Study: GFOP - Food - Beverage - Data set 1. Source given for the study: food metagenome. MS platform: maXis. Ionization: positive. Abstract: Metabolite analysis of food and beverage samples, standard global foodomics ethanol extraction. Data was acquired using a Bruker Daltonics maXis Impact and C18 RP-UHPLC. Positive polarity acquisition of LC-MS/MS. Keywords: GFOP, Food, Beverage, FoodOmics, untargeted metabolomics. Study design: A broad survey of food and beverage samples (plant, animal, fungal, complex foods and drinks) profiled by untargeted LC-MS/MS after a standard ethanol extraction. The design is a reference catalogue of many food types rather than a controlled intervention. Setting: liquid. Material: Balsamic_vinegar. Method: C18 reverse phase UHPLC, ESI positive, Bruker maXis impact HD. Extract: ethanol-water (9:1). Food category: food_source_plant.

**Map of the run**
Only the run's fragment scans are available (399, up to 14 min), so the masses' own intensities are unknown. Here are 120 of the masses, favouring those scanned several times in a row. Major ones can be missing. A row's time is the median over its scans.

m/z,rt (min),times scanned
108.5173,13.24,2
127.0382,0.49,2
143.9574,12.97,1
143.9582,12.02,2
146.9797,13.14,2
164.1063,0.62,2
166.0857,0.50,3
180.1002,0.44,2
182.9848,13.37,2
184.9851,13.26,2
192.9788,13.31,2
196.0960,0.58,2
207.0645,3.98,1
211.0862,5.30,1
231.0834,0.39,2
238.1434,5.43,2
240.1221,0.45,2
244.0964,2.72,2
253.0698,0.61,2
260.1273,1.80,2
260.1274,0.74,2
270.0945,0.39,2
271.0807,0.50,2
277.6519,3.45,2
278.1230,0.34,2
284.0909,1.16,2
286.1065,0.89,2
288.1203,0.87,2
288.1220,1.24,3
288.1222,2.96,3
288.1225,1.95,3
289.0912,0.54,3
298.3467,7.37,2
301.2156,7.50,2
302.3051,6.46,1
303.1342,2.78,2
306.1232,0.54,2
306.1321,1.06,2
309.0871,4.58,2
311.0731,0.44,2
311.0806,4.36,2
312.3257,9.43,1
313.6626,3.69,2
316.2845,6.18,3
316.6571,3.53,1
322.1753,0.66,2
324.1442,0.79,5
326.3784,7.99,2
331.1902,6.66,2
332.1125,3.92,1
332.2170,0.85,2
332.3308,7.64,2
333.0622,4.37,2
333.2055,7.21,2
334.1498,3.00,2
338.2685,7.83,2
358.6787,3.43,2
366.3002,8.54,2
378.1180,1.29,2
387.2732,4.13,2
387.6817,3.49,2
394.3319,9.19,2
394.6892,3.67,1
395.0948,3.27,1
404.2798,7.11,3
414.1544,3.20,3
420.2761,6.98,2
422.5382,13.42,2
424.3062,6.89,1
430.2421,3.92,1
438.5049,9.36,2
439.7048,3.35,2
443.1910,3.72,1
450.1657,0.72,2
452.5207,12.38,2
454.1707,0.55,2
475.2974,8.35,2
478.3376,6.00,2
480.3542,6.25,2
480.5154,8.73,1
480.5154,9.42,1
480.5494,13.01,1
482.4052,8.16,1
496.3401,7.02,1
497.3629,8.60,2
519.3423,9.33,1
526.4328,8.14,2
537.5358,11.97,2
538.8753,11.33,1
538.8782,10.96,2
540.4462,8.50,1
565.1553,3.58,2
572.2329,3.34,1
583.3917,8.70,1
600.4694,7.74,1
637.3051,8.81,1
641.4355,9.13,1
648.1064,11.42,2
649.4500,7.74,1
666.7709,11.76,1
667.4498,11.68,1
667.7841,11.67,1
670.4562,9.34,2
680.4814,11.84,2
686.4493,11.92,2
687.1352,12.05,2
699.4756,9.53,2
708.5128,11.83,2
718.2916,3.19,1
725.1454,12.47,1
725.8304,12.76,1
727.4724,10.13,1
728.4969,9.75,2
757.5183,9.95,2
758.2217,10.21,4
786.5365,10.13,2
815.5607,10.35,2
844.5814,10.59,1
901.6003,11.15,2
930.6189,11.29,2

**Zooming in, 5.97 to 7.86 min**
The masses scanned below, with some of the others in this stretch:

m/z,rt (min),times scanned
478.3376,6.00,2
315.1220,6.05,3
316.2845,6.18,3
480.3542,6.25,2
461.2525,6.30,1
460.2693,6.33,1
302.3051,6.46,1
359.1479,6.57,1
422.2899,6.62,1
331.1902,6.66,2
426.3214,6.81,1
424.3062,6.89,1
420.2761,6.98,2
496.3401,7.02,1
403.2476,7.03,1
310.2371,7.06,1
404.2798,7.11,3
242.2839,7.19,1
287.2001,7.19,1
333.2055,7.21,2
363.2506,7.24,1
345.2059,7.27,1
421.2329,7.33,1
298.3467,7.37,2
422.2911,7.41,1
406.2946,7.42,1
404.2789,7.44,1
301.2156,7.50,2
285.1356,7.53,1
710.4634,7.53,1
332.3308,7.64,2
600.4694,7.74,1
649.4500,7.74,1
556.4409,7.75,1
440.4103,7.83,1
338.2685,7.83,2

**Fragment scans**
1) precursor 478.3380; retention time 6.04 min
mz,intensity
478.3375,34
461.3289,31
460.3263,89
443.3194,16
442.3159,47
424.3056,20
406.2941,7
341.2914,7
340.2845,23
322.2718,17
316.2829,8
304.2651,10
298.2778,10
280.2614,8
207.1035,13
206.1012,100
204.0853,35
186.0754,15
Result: Ion C24H48NO8+, likely [M+H]+ of C24H47NO8; structure open. Estimated probability 0.95.
Peak formulas, by exact mass:
- 186.0754 C8H12NO4+
- 204.0853 C8H14NO5+
- 206.1012 C8H16NO5+
- 280.2614 C18H34NO+
- 316.2829 C18H38NO3+
- 340.2845 C20H38NO3+
- 406.2941 C24H40NO4+
- 424.3056 C24H42NO5+ loss of 3 H2O
- 442.3159 C24H44NO6+ loss of 2 H2O
- 460.3263 C24H46NO7+ loss of H2O
- 478.3375 C24H48NO8+ precursor

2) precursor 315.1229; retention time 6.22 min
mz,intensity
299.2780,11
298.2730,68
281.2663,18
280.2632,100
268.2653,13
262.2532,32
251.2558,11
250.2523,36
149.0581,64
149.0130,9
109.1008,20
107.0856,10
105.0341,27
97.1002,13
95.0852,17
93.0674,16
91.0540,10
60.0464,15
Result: Ion formula probably C18H19O5+. Some main peaks are unassigned, so the spectrum may be mixed.

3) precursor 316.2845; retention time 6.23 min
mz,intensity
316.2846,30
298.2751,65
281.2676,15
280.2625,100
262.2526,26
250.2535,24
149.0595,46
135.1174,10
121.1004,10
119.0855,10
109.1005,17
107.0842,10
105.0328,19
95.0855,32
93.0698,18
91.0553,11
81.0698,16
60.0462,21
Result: The ion is C18H38NO3+. Estimated probability 0.95.
Peak formulas, by exact mass:
- 81.0698 C6H9+
- 93.0698 C7H9+
- 95.0855 C7H11+
- 107.0842 C8H11+
- 109.1005 C8H13+
- 119.0855 C9H11+
- 121.1004 C9H13+
- 262.2526 C18H32N+ loss of 3 H2O
- 280.2625 C18H34NO+ loss of 2 H2O
- 316.2846 C18H38NO3+ precursor

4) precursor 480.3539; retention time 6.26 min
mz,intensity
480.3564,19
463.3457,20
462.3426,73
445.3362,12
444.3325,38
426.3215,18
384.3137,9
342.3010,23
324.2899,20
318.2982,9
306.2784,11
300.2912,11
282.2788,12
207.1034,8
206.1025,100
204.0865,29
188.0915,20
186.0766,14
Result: Ion C24H50NO8+, likely [M+H]+ of C24H49NO8; structure open. Estimated probability 0.96.
Peak formulas, by exact mass:
- 188.0915 C8H14NO4+
- 204.0865 C8H14NO5+
- 206.1025 C8H16NO5+
- 282.2788 C18H36NO+
- 318.2982 C18H40NO3+
- 426.3215 C24H44NO5+ loss of 3 H2O
- 444.3325 C24H46NO6+ loss of 2 H2O
- 462.3426 C24H48NO7+ loss of H2O
- 480.3564 C24H50NO8+ precursor

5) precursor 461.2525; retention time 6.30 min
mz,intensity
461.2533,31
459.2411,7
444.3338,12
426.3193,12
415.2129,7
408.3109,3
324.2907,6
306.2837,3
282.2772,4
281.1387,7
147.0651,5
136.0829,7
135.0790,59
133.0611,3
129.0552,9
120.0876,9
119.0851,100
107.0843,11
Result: Ion formula probably C26H37O7+. This spectrum alone may not be enough to confirm it. Estimated probability 0.54.
Peak formulas, by exact mass:
- 107.0843 C8H11+
- 119.0851 C9H11+
- 135.0790 C9H11O+
- 147.0651 C6H11O4+
- 281.1387 C15H21O5+
- 461.2533 C26H37O7+ precursor

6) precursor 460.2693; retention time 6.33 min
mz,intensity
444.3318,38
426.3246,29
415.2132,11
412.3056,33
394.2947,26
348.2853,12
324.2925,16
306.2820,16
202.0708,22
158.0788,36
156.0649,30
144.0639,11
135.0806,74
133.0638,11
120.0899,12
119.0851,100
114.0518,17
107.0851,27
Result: Ion formula probably C26H38NO6+. Estimated probability 0.80.
Peak formulas, by exact mass:
- 107.0851 C8H11+
- 119.0851 C9H11+
- 133.0638 C9H9O+
- 135.0806 C9H11O+
- 156.0649 C7H10NO3+
- 202.0708 C8H12NO5+

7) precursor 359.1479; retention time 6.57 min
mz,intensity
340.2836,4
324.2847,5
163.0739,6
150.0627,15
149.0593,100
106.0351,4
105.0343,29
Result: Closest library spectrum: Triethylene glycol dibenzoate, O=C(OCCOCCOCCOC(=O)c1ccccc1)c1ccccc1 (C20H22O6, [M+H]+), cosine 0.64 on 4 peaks; too weak to name it.

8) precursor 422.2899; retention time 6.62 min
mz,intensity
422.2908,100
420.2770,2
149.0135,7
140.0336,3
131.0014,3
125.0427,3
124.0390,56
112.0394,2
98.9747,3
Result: By mass alone: 140.0336 C6H6NO3+, 124.0390 C6H6NO2+.

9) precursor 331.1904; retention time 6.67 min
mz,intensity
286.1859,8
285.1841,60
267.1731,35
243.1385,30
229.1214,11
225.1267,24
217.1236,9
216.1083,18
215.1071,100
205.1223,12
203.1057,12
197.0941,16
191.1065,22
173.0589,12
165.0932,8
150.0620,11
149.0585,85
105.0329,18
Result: The ion is C20H27O4+. Estimated probability 1.00. Likely class: Prenol lipids.
Peak formulas, by exact mass:
- 105.0329 C7H5O+
- 149.0585 C9H9O2+
- 173.0589 C11H9O2+
- 191.1065 C12H15O2+
- 203.1057 C13H15O2+
- 205.1223 C13H17O2+
- 225.1267 C16H17O+
- 229.1214 C15H17O2+
- 267.1731 C19H23O+ loss of CH2O2 + H2O
- 285.1841 C19H25O2+ loss of CH2O2

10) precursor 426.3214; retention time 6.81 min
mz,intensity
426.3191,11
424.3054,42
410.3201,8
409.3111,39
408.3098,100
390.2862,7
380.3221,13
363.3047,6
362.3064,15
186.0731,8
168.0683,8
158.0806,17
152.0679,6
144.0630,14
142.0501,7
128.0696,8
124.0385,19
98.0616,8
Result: Ion formula probably C24H44NO5+. Estimated probability 0.51.
Peak formulas, by exact mass:
- 124.0385 C6H6NO2+
- 128.0696 C6H10NO2+
- 142.0501 C6H8NO3+
- 158.0806 C7H12NO3+
- 408.3098 C24H42NO4+ loss of H2O
- 426.3191 C24H44NO5+ precursor

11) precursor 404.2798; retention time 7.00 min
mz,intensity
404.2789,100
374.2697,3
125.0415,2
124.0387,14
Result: Ion formula probably C24H38NO4+. Estimated probability 0.55.
Peak formulas, by exact mass:
- 124.0387 C6H6NO2+
- 404.2789 C24H38NO4+ precursor

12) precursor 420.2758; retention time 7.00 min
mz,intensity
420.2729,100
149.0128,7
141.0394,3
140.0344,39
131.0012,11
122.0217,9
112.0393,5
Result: By mass alone: 140.0344 C6H6NO3+, 112.0393 C5H6NO2+.

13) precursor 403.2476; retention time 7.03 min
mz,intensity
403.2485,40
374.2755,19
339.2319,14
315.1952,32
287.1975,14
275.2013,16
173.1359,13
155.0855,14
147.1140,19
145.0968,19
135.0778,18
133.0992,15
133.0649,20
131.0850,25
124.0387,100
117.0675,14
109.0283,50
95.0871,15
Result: The ion is C24H35O5+. Some main peaks are unassigned, so the spectrum may be mixed.

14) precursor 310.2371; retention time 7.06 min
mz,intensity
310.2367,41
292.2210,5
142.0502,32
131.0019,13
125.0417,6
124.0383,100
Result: The ion is C18H32NO3+. Estimated probability 0.94.
Peak formulas, by exact mass:
- 124.0383 C6H6NO2+
- 142.0502 C6H8NO3+
- 310.2367 C18H32NO3+ precursor

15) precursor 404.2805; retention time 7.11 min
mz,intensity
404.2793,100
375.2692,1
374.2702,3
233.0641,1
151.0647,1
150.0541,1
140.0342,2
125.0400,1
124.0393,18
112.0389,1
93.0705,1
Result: Ion formula probably C24H38NO4+. Estimated probability 0.51.
Peak formulas, by exact mass:
- 93.0705 C7H9+
- 112.0389 C5H6NO2+
- 124.0393 C6H6NO2+
- 140.0342 C6H6NO3+
- 150.0541 C8H8NO2+
- 404.2793 C24H38NO4+ precursor

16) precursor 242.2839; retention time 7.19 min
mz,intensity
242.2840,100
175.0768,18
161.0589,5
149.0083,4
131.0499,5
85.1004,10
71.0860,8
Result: The ion is C16H36N+.

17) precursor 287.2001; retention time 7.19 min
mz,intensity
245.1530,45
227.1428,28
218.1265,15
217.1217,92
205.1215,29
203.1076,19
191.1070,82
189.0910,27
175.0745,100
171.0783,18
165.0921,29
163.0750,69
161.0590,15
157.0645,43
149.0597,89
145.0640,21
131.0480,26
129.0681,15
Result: The ion is C19H27O2+. Estimated probability 1.00. Likely class: Prenol lipids.
Peak formulas, by exact mass:
- 131.0480 C9H7O+
- 145.0640 C10H9O+
- 149.0597 C9H9O2+
- 157.0645 C11H9O+
- 161.0590 C10H9O2+
- 163.0750 C10H11O2+
- 175.0745 C11H11O2+
- 189.0910 C12H13O2+ loss of C7H14
- 205.1215 C13H17O2+ loss of C6H10
- 217.1217 C14H17O2+ loss of C5H10
- 227.1428 C16H19O+ loss of C3H8O
- 245.1530 C16H21O2+ loss of C3H6

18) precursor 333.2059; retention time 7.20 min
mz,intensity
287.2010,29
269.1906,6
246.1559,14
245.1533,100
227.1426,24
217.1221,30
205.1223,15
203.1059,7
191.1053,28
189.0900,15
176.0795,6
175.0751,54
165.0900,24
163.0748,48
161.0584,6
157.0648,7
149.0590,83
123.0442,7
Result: Tentatively Carnosic acid, CC(C)c1cc2c(c(O)c1O)C1(C(=O)O)CCCC(C)(C)C1CC2 (C20H28O4, [M+H]+). Estimated probability 0.52. Likely class: Prenol lipids.
Ranked candidates for C20H28O4 [M+H]+:
- Carnosic acid, CC(C)c1cc2c(c(O)c1O)C1(C(=O)O)CCCC(C)(C)C1CC2: 52%
- CC(C)c1cc(O)c2c(c1O)CCC1C(C)(C)CCCC21C(=O)O: 9%
- CC(C)c1cc2c(c(O)c1O)C1(OC=O)CCCC(C)(C)C1CC2: 9%
- something else: 30%
Peak formulas, by exact mass:
- 123.0442 C7H7O2+
- 149.0590 C9H9O2+
- 157.0648 C11H9O+
- 161.0584 C10H9O2+
- 163.0748 C10H11O2+
- 165.0900 C10H13O2+
- 175.0751 C11H11O2+
- 189.0900 C12H13O2+
- 191.1053 C12H15O2+
- 203.1059 C13H15O2+
- 205.1223 C13H17O2+
- 217.1221 C14H17O2+
- 227.1426 C16H19O+
- 245.1533 C16H21O2+ loss of C4H8O2
- 287.2010 C19H27O2+ loss of CH2O2

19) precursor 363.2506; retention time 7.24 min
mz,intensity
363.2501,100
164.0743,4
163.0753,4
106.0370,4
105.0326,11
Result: Ion formula probably C20H36NaO4+. Estimated probability 0.51.
Peak formulas, by exact mass:
- 105.0326 C7H5O+
- 163.0753 C10H11O2+
- 363.2501 C20H36NaO4+ precursor

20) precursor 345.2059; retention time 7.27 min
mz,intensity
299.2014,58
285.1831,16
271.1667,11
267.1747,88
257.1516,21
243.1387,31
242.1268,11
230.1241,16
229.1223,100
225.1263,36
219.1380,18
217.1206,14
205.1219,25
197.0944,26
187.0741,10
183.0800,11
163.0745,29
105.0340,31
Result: Ion C21H29O4+, likely [M+H]+ of C21H28O4; structure open. Estimated probability 0.91. Likely class: Prenol lipids.
Ranked candidates for C21H28O4 [M+H]+:
- COc1c(C(C)C)cc2c(c1O)C13CCC(OC1=O)C(C)(C)C3CC2: 16%
- COc1c(C(C)C)cc2c(c1O)C13CCCC(C)(C)C1CC2OC3=O: 7%
- CC(C)c1cc2c(c(O)c1O)C13CCCC(C)(C)C1CCC2OC3=O: 6%
- COc1c(C(C)C)cc2c(c1O)CC13CCCC(C)(C(=O)O1)C3CC2: 3%
- something else: 68%
Peak formulas, by exact mass:
- 105.0340 C7H5O+
- 163.0745 C10H11O2+
- 183.0800 C13H11O+
- 187.0741 C12H11O2+
- 197.0944 C14H13O+
- 205.1219 C13H17O2+
- 217.1206 C14H17O2+
- 219.1380 C14H19O2+
- 225.1263 C16H17O+
- 229.1223 C15H17O2+
- 257.1516 C17H21O2+ loss of C4H8O2
- 267.1747 C19H23O+ loss of C2H6O3
- 271.1667 C18H23O2+ loss of C3H6O2
- 285.1831 C19H25O2+ loss of C2H4O2

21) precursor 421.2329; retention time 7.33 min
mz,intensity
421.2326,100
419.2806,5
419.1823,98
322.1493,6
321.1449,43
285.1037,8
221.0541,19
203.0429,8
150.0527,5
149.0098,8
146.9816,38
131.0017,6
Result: The ion is C18H39NaO7P+. This scan alone may not settle the call.

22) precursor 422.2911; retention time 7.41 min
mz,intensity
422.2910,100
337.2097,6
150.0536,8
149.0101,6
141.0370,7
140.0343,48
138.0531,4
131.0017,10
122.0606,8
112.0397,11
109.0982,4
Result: Ion formula probably C24H40NO5+. Estimated probability 0.76.
Peak formulas, by exact mass:
- 112.0397 C5H6NO2+
- 140.0343 C6H6NO3+
- 150.0536 C8H8NO2+
- 422.2910 C24H40NO5+ precursor

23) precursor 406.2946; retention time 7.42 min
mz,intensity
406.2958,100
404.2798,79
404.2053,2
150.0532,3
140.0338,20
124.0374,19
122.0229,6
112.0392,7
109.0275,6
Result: Ion formula probably C24H40NO4+.

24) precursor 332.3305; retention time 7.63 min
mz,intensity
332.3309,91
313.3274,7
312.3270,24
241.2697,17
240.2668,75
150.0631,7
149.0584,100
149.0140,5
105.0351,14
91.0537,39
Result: The ion is C23H42N+.

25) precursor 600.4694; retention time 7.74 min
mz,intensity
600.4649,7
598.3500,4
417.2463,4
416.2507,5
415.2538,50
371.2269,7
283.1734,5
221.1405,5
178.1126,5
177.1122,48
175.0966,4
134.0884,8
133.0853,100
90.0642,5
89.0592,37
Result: [M+NH4]+ of C30H62O10; probably Polidocanol, CCCCCCCCCCCCOCCOCCOCCOCCOCCOCCOCCOCCOCCO or a near isomer. Estimated probability 0.73. Likely class: Organooxygen compounds.
Peak formulas, by exact mass:
- 89.0592 C4H9O2+
- 133.0853 C6H13O3+
- 177.1122 C8H17O4+
- 283.1734 C12H27O7+
- 371.2269 C16H35O9+
- 415.2538 C18H39O10+
- 600.4649 C30H66NO10+ precursor

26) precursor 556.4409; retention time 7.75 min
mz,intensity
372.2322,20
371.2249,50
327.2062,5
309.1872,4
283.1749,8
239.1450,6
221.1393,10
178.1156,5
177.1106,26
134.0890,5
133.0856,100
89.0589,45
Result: [M+NH4]+ of C28H58O9; probably Octaethylene glycol monododecyl ether, CCCCCCCCCCCCOCCOCCOCCOCCOCCOCCOCCOCCO or a near isomer. Estimated probability 0.73. Likely class: Organooxygen compounds.
Peak formulas, by exact mass:
- 89.0589 C4H9O2+
- 133.0856 C6H13O3+
- 177.1106 C8H17O4+
- 221.1393 C13H19NO2+•
- 283.1749 C12H27O7+
- 371.2249 C16H35O9+

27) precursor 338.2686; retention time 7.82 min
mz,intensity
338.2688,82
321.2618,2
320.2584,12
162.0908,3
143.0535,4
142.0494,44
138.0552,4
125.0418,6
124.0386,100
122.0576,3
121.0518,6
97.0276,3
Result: Ion C20H36NO3+, likely [M+H]+ of C20H35NO3; structure open. Estimated probability 0.95.
Peak formulas, by exact mass:
- 124.0386 C6H6NO2+
- 142.0494 C6H8NO3+
- 320.2584 C20H34NO2+ loss of H2O
- 338.2688 C20H36NO3+ precursor

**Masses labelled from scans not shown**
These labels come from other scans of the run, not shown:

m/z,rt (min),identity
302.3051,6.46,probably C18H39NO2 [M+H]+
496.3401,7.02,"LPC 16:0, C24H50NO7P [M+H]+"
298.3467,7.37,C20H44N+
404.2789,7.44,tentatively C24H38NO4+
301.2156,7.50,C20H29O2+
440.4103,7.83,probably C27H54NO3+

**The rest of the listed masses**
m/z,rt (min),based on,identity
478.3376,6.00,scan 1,probably C24H47NO8 [M+H]+
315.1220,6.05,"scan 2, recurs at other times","tentatively C18H19O5+ (the spectrum may be mixed) (perhaps background, or a peak's tail)"
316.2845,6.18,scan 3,C18H38NO3+
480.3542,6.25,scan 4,probably C24H49NO8 [M+H]+
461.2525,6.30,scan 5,tentatively C26H37O7+
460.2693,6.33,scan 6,tentatively C26H38NO6+
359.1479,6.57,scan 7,unknown
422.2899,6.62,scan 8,unknown
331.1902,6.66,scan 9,C20H27O4+
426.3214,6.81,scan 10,tentatively C24H44NO5+
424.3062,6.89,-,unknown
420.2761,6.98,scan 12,unknown
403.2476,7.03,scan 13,probably C24H35O5+ (the spectrum may be mixed)
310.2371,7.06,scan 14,C18H32NO3+
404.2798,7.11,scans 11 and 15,tentatively C24H38NO4+
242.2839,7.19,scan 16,probably C16H36N+
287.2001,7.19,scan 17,C19H27O2+
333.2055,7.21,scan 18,"tentatively Carnosic acid, C20H28O4 [M+H]+"
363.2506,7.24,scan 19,tentatively C20H36NaO4+
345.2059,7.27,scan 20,probably C21H28O4 [M+H]+
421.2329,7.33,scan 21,probably C18H39NaO7P+
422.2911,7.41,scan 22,tentatively C24H40NO5+
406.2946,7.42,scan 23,tentatively C24H40NO4+
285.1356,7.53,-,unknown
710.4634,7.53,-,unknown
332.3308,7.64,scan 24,probably C23H42N+
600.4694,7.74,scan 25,"likely Polidocanol or an isomer, C30H62O10 [M+NH4]+, usually a lab contaminant"
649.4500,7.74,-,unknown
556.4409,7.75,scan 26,"likely Octaethylene glycol monododecyl ether or an isomer, C28H58O9 [M+NH4]+, usually a lab contaminant"
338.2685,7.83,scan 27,probably C20H35NO3 [M+H]+